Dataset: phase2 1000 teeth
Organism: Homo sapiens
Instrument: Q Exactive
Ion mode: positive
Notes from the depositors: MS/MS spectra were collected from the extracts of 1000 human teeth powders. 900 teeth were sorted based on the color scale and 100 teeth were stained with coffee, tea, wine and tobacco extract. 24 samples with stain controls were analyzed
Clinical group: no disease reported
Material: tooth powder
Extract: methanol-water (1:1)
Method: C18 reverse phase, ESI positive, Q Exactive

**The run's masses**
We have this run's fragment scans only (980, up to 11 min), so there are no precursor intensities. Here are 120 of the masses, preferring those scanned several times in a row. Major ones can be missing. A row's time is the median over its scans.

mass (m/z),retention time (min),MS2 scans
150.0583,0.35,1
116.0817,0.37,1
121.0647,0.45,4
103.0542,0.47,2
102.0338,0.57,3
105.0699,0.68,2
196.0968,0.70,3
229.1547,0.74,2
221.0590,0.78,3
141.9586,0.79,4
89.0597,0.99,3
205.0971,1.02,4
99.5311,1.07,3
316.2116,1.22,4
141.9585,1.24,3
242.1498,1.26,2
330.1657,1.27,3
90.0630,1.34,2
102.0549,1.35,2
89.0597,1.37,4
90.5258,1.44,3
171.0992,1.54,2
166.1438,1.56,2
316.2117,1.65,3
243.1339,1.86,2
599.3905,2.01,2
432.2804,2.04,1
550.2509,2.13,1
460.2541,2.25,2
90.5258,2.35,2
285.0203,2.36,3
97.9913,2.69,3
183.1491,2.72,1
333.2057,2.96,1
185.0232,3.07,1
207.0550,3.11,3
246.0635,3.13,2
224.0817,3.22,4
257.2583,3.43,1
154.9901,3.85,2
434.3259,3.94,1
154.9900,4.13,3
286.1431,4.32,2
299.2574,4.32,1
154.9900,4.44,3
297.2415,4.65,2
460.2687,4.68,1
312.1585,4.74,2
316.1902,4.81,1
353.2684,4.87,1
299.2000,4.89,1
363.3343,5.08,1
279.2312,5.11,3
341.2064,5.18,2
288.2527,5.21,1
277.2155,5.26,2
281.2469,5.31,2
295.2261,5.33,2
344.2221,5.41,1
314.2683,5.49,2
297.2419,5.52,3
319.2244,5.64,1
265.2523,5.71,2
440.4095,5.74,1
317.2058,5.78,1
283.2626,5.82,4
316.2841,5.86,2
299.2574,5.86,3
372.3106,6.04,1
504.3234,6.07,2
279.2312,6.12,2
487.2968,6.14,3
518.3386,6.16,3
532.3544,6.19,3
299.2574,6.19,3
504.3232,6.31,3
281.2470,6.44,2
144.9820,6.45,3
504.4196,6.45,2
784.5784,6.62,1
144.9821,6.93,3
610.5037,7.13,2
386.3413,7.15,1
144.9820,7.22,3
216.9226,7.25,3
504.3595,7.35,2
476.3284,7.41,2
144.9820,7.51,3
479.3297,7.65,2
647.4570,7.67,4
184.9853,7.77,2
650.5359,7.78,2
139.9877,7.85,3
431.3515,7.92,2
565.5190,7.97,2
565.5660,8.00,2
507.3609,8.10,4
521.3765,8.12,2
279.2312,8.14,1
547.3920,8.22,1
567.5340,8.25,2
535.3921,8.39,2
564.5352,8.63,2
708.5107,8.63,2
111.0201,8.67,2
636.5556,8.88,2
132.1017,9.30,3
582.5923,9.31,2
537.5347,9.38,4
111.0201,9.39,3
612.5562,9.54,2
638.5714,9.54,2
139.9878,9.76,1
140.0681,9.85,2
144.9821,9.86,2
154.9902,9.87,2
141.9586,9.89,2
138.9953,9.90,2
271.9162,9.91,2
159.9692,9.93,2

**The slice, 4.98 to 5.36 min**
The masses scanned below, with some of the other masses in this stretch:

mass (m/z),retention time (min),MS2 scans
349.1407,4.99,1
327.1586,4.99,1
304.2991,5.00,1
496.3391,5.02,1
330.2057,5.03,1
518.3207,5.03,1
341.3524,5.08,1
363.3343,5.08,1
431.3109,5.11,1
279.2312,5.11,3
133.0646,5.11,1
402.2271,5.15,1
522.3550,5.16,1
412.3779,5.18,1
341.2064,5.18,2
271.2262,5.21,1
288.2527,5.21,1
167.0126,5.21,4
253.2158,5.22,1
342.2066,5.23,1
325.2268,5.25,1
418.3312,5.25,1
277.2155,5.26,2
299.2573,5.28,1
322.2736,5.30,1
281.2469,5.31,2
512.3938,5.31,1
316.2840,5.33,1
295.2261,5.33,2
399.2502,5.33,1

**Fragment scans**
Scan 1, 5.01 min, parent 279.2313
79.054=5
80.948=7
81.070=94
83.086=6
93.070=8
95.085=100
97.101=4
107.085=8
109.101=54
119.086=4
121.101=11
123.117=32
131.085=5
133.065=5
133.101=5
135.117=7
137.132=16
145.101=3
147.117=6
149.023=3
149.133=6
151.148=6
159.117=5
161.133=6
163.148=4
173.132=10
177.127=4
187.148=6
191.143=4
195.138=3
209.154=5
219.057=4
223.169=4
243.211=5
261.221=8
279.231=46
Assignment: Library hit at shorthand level: FA 18:3 | C18H30O2 | [M+H]+.
Peak assignments: 79.054 = C6H7+; 81.070 = C6H9+; 83.086 = C6H11+; 93.070 = C7H9+; 95.085 = C7H11+; 97.101 = C7H13+; 107.085 = C8H11+; 109.101 = C8H13+; 119.086 = C9H11+; 121.101 = C9H13+; 123.117 = C9H15+; 131.085 = C10H11+; 133.101 = C10H13+; 135.117 = C10H15+; 137.132 = C10H17+; 145.101 = C11H13+; 147.117 = C11H15+; 149.133 = C11H17+; 151.148 = C11H19+; 161.133 = C12H17+; 163.148 = C12H19+; 177.127 = C12H17O+; 191.143 = C13H19O+; 195.138 = C12H19O2+; 209.154 = C13H21O2+; 223.169 = C14H23O2+; 243.211 = C18H27+; 261.221 = C18H29O+; 279.231 = C18H31O2+ (precursor)

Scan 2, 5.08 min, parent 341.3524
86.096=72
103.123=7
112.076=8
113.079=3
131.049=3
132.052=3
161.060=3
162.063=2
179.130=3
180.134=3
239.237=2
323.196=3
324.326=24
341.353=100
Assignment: Likely formula C21H44N2O ([M+H]+, ion C21H45N2O+). Estimated probability 0.95.
Candidates for C21H44N2O [M+H]+, with the chance of each: N-(5-aminopentyl)hexadecanamide, CCCCCCCCCCCCCCCC(=O)NCCCCCN (in silico), p=0.11; something else, p=0.89
Peak assignments: 86.096 = C5H12N+; 103.123 = C5H15N2+; 112.076 = C6H10NO+; 324.326 = C21H42NO+; 341.353 = C21H45N2O+ (precursor)

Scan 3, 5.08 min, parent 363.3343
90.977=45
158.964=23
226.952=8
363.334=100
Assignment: Comes out with scan 2, and the two masses fit one molecule, C21H44N2O, as [M+H]+ there and [M+Na]+ here. The ion is then C21H44N2NaO+.

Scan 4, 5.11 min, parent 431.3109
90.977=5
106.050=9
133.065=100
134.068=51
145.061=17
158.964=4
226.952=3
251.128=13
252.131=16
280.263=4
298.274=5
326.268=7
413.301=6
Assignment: Likely formula C22H42N2O6 ([M+H]+, ion C22H43N2O6+). Estimated probability 1.00.
Candidates for C22H42N2O6 [M+H]+, with the chance of each: N-3-hydroxy-13-methyl-hexadecanoyl glycyl-serine, CC(C)CCCCCCCCCCCC(O)CC(=O)NCC(=O)NC(CO)C(=O)O, p=0.18; CCCCCCCCCCCCCCC(O)CC(=O)NCC(=O)NC(CO)C(=O)O (in silico), p=0.06; something else, p=0.76
Peak assignments: 106.050 = C3H8NO3+; 133.065 = C9H9O+; 145.061 = C5H9N2O3+; 280.263 = C18H34NO+; 298.274 = C18H36NO2+; 326.268 = C19H36NO3+; 413.301 = C22H41N2O5+

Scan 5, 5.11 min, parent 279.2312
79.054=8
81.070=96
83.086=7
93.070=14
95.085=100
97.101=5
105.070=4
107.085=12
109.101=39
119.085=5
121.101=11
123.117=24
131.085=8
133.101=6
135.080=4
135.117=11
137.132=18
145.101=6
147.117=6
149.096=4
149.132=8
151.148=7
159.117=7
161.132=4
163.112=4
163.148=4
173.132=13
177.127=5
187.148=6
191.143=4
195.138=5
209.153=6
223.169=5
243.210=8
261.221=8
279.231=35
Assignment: Lipid FA 18:3 (C18H30O2, [M+H]+), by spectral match.
Peak assignments: 79.054 = C6H7+; 81.070 = C6H9+; 83.086 = C6H11+; 93.070 = C7H9+; 95.085 = C7H11+; 97.101 = C7H13+; 105.070 = C8H9+; 107.085 = C8H11+; 109.101 = C8H13+; 119.085 = C9H11+; 121.101 = C9H13+; 123.117 = C9H15+; 131.085 = C10H11+; 133.101 = C10H13+; 135.117 = C10H15+; 137.132 = C10H17+; 145.101 = C11H13+; 147.117 = C11H15+; 149.096 = C10H13O+; 149.132 = C11H17+; 151.148 = C11H19+; 161.132 = C12H17+; 163.112 = C11H15O+; 163.148 = C12H19+; 177.127 = C12H17O+; 191.143 = C13H19O+; 195.138 = C12H19O2+; 209.153 = C13H21O2+; 223.169 = C14H23O2+; 243.210 = C18H27+; 261.221 = C18H29O+; 279.231 = C18H31O2+ (precursor)

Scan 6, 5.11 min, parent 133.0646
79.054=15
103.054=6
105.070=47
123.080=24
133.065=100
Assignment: Composition C9H9O+; not identified further. Estimated probability 1.00. Likely class: Benzene and substituted derivatives.
Peak assignments: 79.054 = C6H7+; 103.054 = C8H7+; 105.070 = C8H9+; 133.065 = C9H9O+ (precursor)

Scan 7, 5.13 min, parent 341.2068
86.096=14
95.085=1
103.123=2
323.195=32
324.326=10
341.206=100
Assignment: Ion formula probably C17H29N2O5+. The call may need more than this one scan. Estimated probability 0.59.
Peak assignments: 86.096 = C5H12N+; 103.123 = C5H15N2+; 323.195 = C17H27N2O4+; 341.206 = C17H29N2O5+ (precursor)

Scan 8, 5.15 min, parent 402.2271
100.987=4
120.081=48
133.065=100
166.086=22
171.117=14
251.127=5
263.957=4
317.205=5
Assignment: Ion formula probably C23H32NO5+. Estimated probability 0.72.
Peak assignments: 100.987 = C3HO4+; 120.081 = C8H10N+; 133.065 = C9H9O+; 166.086 = C9H12NO2+; 171.117 = C13H15+; 251.127 = C14H19O4+

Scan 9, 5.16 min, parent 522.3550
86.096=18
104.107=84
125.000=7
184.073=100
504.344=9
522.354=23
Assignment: Lipid: LPC 18:1 (C26H52NO7P, [M+H]+).
Peak assignments: 86.096 = C5H12N+; 104.107 = C5H14NO+; 125.000 = C2H6O4P+; 184.073 = C5H15NO4P+; 504.344 = C26H51NO6P+; 522.354 = C26H53NO7P+ (precursor)

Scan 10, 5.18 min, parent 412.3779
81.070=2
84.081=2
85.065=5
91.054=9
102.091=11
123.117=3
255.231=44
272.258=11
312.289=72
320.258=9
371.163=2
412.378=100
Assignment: Likely formula C25H49NO3 ([M+H]+, ion C25H50NO3+). Estimated probability 0.90.
Candidates for C25H49NO3 [M+H]+, with the chance of each: CCCCCCCCCCCCCC(=O)OCCN1C(C)(C)CC(O)CC1(C)C (in silico), p=0.18; something else, p=0.82
Peak assignments: 85.065 = C5H9O+; 91.054 = C7H7+; 102.091 = C5H12NO+; 123.117 = C9H15+; 255.231 = C16H31O2+; 272.258 = C16H34NO2+; 312.289 = C19H38NO2+; 412.378 = C25H50NO3+ (precursor)

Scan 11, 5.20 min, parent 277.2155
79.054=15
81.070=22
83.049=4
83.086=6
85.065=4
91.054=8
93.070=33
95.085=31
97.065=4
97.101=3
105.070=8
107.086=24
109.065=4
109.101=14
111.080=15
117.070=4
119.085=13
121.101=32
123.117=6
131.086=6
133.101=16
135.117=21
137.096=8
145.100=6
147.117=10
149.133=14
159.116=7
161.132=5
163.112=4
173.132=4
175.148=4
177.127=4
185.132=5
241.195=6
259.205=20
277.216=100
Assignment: Composition C18H29O2+; not identified further. Estimated probability 1.00.
Peak assignments: 79.054 = C6H7+; 81.070 = C6H9+; 83.049 = C5H7O+; 83.086 = C6H11+; 85.065 = C5H9O+; 91.054 = C7H7+; 93.070 = C7H9+; 95.085 = C7H11+; 97.065 = C6H9O+; 97.101 = C7H13+; 105.070 = C8H9+; 107.086 = C8H11+; 109.065 = C7H9O+; 109.101 = C8H13+; 111.080 = C7H11O+; 117.070 = C9H9+; 119.085 = C9H11+; 121.101 = C9H13+; 123.117 = C9H15+; 131.086 = C10H11+; 133.101 = C10H13+; 135.117 = C10H15+; 137.096 = C9H13O+; 145.100 = C11H13+; 147.117 = C11H15+; 149.133 = C11H17+; 159.116 = C12H15+; 161.132 = C12H17+; 163.112 = C11H15O+; 173.132 = C13H17+; 175.148 = C13H19+; 177.127 = C12H17O+; 241.195 = C18H25+; 259.205 = C18H27O+; 277.216 = C18H29O2+ (precursor)

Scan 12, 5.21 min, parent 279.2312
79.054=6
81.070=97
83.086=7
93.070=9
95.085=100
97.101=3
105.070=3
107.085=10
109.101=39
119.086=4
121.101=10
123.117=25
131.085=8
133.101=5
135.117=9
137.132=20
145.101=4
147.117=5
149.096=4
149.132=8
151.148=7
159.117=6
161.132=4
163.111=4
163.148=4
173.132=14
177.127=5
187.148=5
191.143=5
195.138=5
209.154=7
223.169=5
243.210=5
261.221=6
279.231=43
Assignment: C18H30O2, seen as [M+H]+: FA 18:3.
Peak assignments: 79.054 = C6H7+; 81.070 = C6H9+; 83.086 = C6H11+; 93.070 = C7H9+; 95.085 = C7H11+; 97.101 = C7H13+; 105.070 = C8H9+; 107.085 = C8H11+; 109.101 = C8H13+; 119.086 = C9H11+; 121.101 = C9H13+; 123.117 = C9H15+; 131.085 = C10H11+; 133.101 = C10H13+; 135.117 = C10H15+; 137.132 = C10H17+; 145.101 = C11H13+; 147.117 = C11H15+; 149.096 = C10H13O+; 149.132 = C11H17+; 151.148 = C11H19+; 161.132 = C12H17+; 163.111 = C11H15O+; 163.148 = C12H19+; 177.127 = C12H17O+; 191.143 = C13H19O+; 195.138 = C12H19O2+; 209.154 = C13H21O2+; 223.169 = C14H23O2+; 243.210 = C18H27+; 261.221 = C18H29O+; 279.231 = C18H31O2+ (precursor)

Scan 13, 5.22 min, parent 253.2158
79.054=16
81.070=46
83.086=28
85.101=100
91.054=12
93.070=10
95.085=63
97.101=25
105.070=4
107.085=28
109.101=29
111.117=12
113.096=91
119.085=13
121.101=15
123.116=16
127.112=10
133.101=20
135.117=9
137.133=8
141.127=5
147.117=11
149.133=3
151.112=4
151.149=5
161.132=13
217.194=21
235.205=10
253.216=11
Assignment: Tentatively 10-keto palmitic acid, CCCCCCC(=O)CCCCCCCCC(=O)O (C16H30O3, [M+H-H2O]+). Estimated probability 0.56. Likely class: Fatty Acyls.
Candidates for C16H30O3 [M+H-H2O]+, with the chance of each: 10-keto palmitic acid, CCCCCCC(=O)CCCCCCCCC(=O)O, p=0.56; something else, p=0.44
Peak assignments: 79.054 = C6H7+; 81.070 = C6H9+; 83.086 = C6H11+; 85.101 = C6H13+; 91.054 = C7H7+; 93.070 = C7H9+; 95.085 = C7H11+; 97.101 = C7H13+; 105.070 = C8H9+; 107.085 = C8H11+; 109.101 = C8H13+; 111.117 = C8H15+; 113.096 = C7H13O+; 119.085 = C9H11+; 121.101 = C9H13+; 123.116 = C9H15+; 127.112 = C8H15O+; 133.101 = C10H13+; 135.117 = C10H15+; 137.133 = C10H17+; 141.127 = C9H17O+; 151.149 = C11H19+; 217.194 = C16H25+; 235.205 = C16H27O+; 253.216 = C16H29O2+ (precursor)

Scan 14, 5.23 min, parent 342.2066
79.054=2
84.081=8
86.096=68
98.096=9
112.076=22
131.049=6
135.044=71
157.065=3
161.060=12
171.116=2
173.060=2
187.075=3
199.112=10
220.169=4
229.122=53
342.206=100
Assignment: Level 2: Pipernonaline | C21H27NO3 | [M+H]+ | O=C(C=CCCCCC=Cc1ccc2c(c1)OCO2)N1CCCCC1.
Peak assignments: 79.054 = C6H7+; 84.081 = C5H10N+ tetrahydropyridinium (piperidine type); 86.096 = C5H12N+ (*N1CCCCC1); 98.096 = C6H12N+; 112.076 = C6H10NO+ (*C(=O)N1CCCCC1); 131.049 = C9H7O+; 135.044 = C8H7O2+; 157.065 = C11H9O+; 161.060 = C10H9O2+ (*CC=Cc1ccc2c(c1)OCO2); 171.116 = C13H15+; 173.060 = C11H9O2+; 187.075 = C12H11O2+; 199.112 = C14H15O+; 220.169 = C14H22NO+ (*C=CCCCCC=CC(=O)N1CCCCC1); 229.122 = C15H17O2+ (*C=CCCCCC=Cc1ccc2c(c1)OCO2); 342.206 = C21H28NO3+ (precursor)

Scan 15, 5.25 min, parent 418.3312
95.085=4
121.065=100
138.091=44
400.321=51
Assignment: Likely formula C26H43NO3 ([M+H]+, ion C26H44NO3+). Estimated probability 0.82.
Peak assignments: 95.085 = C7H11+; 121.065 = C8H9O+; 138.091 = C8H12NO+; 400.321 = C26H42NO2+

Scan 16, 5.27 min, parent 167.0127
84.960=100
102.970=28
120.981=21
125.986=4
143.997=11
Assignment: Likely inorganic or metal-containing ion. Estimated probability 0.80.

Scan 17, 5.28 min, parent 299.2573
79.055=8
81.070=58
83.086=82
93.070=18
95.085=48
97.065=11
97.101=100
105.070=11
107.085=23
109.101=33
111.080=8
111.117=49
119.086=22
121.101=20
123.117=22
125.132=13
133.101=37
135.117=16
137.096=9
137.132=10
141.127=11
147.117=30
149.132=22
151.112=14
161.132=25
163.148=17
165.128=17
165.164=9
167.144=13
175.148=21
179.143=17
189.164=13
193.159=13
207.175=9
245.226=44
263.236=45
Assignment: Likely formula C18H34O3 ([M+H]+, ion C18H35O3+). Estimated probability 0.80.
Candidates for C18H34O3 [M+H]+, with the chance of each: FA 18:1+1O, CCCCCCCCC1OC1CCCCCCCC(=O)O, p=0.31; 10-Oxooctadecanoic acid, CCCCCCCCC(=O)CCCCCCCCC(=O)O, p=0.05; 12-Oxooctadecanoic acid, CCCCCCC(=O)CCCCCCCCCCC(=O)O, p=0.04; something else, p=0.60
Peak assignments: 79.055 = C6H7+; 81.070 = C6H9+; 83.086 = C6H11+; 93.070 = C7H9+; 95.085 = C7H11+; 97.065 = C6H9O+; 97.101 = C7H13+; 105.070 = C8H9+; 107.085 = C8H11+; 109.101 = C8H13+; 111.080 = C7H11O+; 111.117 = C8H15+; 119.086 = C9H11+; 121.101 = C9H13+; 123.117 = C9H15+; 125.132 = C9H17+; 133.101 = C10H13+; 135.117 = C10H15+; 137.096 = C9H13O+; 137.132 = C10H17+; 141.127 = C9H17O+; 147.117 = C11H15+; 149.132 = C11H17+; 151.112 = C10H15O+; 161.132 = C12H17+; 163.148 = C12H19+; 165.164 = C12H21+; 167.144 = C11H19O+; 245.226 = C18H29+; 263.236 = C18H31O+

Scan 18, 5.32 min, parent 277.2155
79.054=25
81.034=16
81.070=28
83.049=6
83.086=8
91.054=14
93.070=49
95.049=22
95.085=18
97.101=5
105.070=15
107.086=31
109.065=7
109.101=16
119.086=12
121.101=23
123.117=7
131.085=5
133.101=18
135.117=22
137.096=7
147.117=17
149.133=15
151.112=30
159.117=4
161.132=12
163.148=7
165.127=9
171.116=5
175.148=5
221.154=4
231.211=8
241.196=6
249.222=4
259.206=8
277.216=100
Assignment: Composition C18H29O2+; not identified further. Estimated probability 1.00.
Peak assignments: 79.054 = C6H7+; 81.034 = C5H5O+; 81.070 = C6H9+; 83.049 = C5H7O+; 83.086 = C6H11+; 91.054 = C7H7+; 93.070 = C7H9+; 95.049 = C6H7O+; 95.085 = C7H11+; 97.101 = C7H13+; 105.070 = C8H9+; 107.086 = C8H11+; 109.065 = C7H9O+; 109.101 = C8H13+; 119.086 = C9H11+; 121.101 = C9H13+; 123.117 = C9H15+; 131.085 = C10H11+; 133.101 = C10H13+; 135.117 = C10H15+; 137.096 = C9H13O+; 147.117 = C11H15+; 149.133 = C11H17+; 151.112 = C10H15O+; 159.117 = C12H15+; 161.132 = C12H17+; 163.148 = C12H19+; 165.127 = C11H17O+; 175.148 = C13H19+; 221.154 = C14H21O2+; 231.211 = C17H27+; 241.196 = C18H25+; 249.222 = C17H29O+; 259.206 = C18H27O+; 277.216 = C18H29O2+ (precursor)

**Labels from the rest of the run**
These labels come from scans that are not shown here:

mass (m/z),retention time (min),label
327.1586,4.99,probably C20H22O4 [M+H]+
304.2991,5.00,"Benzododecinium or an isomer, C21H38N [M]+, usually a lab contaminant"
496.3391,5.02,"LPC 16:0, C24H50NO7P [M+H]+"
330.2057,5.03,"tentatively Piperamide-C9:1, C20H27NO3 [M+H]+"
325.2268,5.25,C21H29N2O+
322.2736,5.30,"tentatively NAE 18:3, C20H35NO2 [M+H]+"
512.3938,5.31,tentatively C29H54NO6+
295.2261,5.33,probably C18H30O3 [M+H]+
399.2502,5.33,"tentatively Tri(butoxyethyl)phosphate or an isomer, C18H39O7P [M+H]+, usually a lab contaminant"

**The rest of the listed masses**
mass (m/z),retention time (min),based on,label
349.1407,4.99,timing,probably [M+Na]+ of the molecule that gives 327.1586 (C20H22O4)
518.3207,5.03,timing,probably [M+Na]+ of the molecule that gives 496.3391 (LPC 16:0)
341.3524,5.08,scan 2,probably C21H44N2O [M+H]+
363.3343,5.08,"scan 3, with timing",probably [M+Na]+ of the molecule that gives 341.3524 (C21H44N2O)
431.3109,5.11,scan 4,probably C22H42N2O6 [M+H]+
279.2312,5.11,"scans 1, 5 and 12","putatively FA 18:3, C18H30O2 [M+H]+"
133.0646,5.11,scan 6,C9H9O+
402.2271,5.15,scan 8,tentatively C23H32NO5+
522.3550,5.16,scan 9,"LPC 18:1, C26H52NO7P [M+H]+"
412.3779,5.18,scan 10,probably C25H49NO3 [M+H]+
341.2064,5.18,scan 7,tentatively C17H29N2O5+
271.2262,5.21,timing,probably [M+H]+ of the molecule that gives 253.2158 (tentatively 10-keto palmitic acid)
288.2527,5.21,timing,probably [M+NH4]+ of the molecule that gives 253.2158 (tentatively 10-keto palmitic acid)
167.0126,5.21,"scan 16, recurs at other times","probably an inorganic or metal-containing ion (perhaps background, or a peak's tail)"
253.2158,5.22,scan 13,"tentatively 10-keto palmitic acid, C16H30O3 [M+H-H2O]+"
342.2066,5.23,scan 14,"putatively Pipernonaline, C21H27NO3 [M+H]+"
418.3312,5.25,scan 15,probably C26H43NO3 [M+H]+
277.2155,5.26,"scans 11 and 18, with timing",probably [M+H-H2O]+ of the molecule that gives 295.2261 (C18H30O3)
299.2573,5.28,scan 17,probably C18H34O3 [M+H]+
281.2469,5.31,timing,probably [M+H-H2O]+ of the molecule that gives 299.2573 (C18H34O3)
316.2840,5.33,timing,probably [M+NH4]+ of the molecule that gives 299.2573 (C18H34O3)

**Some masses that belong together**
- At 4.99 min, 2 masses probably come from one molecule, C20H22O4: 327.1586 [M+H]+ and 349.1407 [M+Na]+.
- At 5.02 min, 2 masses probably come from one molecule, LPC 16:0 (C24H50NO7P): 496.3391 [M+H]+ and 518.3207 [M+Na]+.
- At 5.08 min, 2 masses probably come from one molecule, C21H44N2O: 341.3524 [M+H]+ and 363.3343 [M+Na]+.
- At 5.22 min, 3 masses probably come from one molecule, tentatively 10-keto palmitic acid (C16H30O3): 253.2158 [M+H-H2O]+, 271.2262 [M+H]+ and 288.2527 [M+NH4]+.
- At 5.28 min, 3 masses probably come from one molecule, C18H34O3: 299.2573 [M+H]+, 316.2840 [M+NH4]+ and 281.2469 [M+H-H2O]+.
- At 5.33 min, 2 masses probably come from one molecule, C18H30O3: 295.2261 [M+H]+ and 277.2155 [M+H-H2O]+.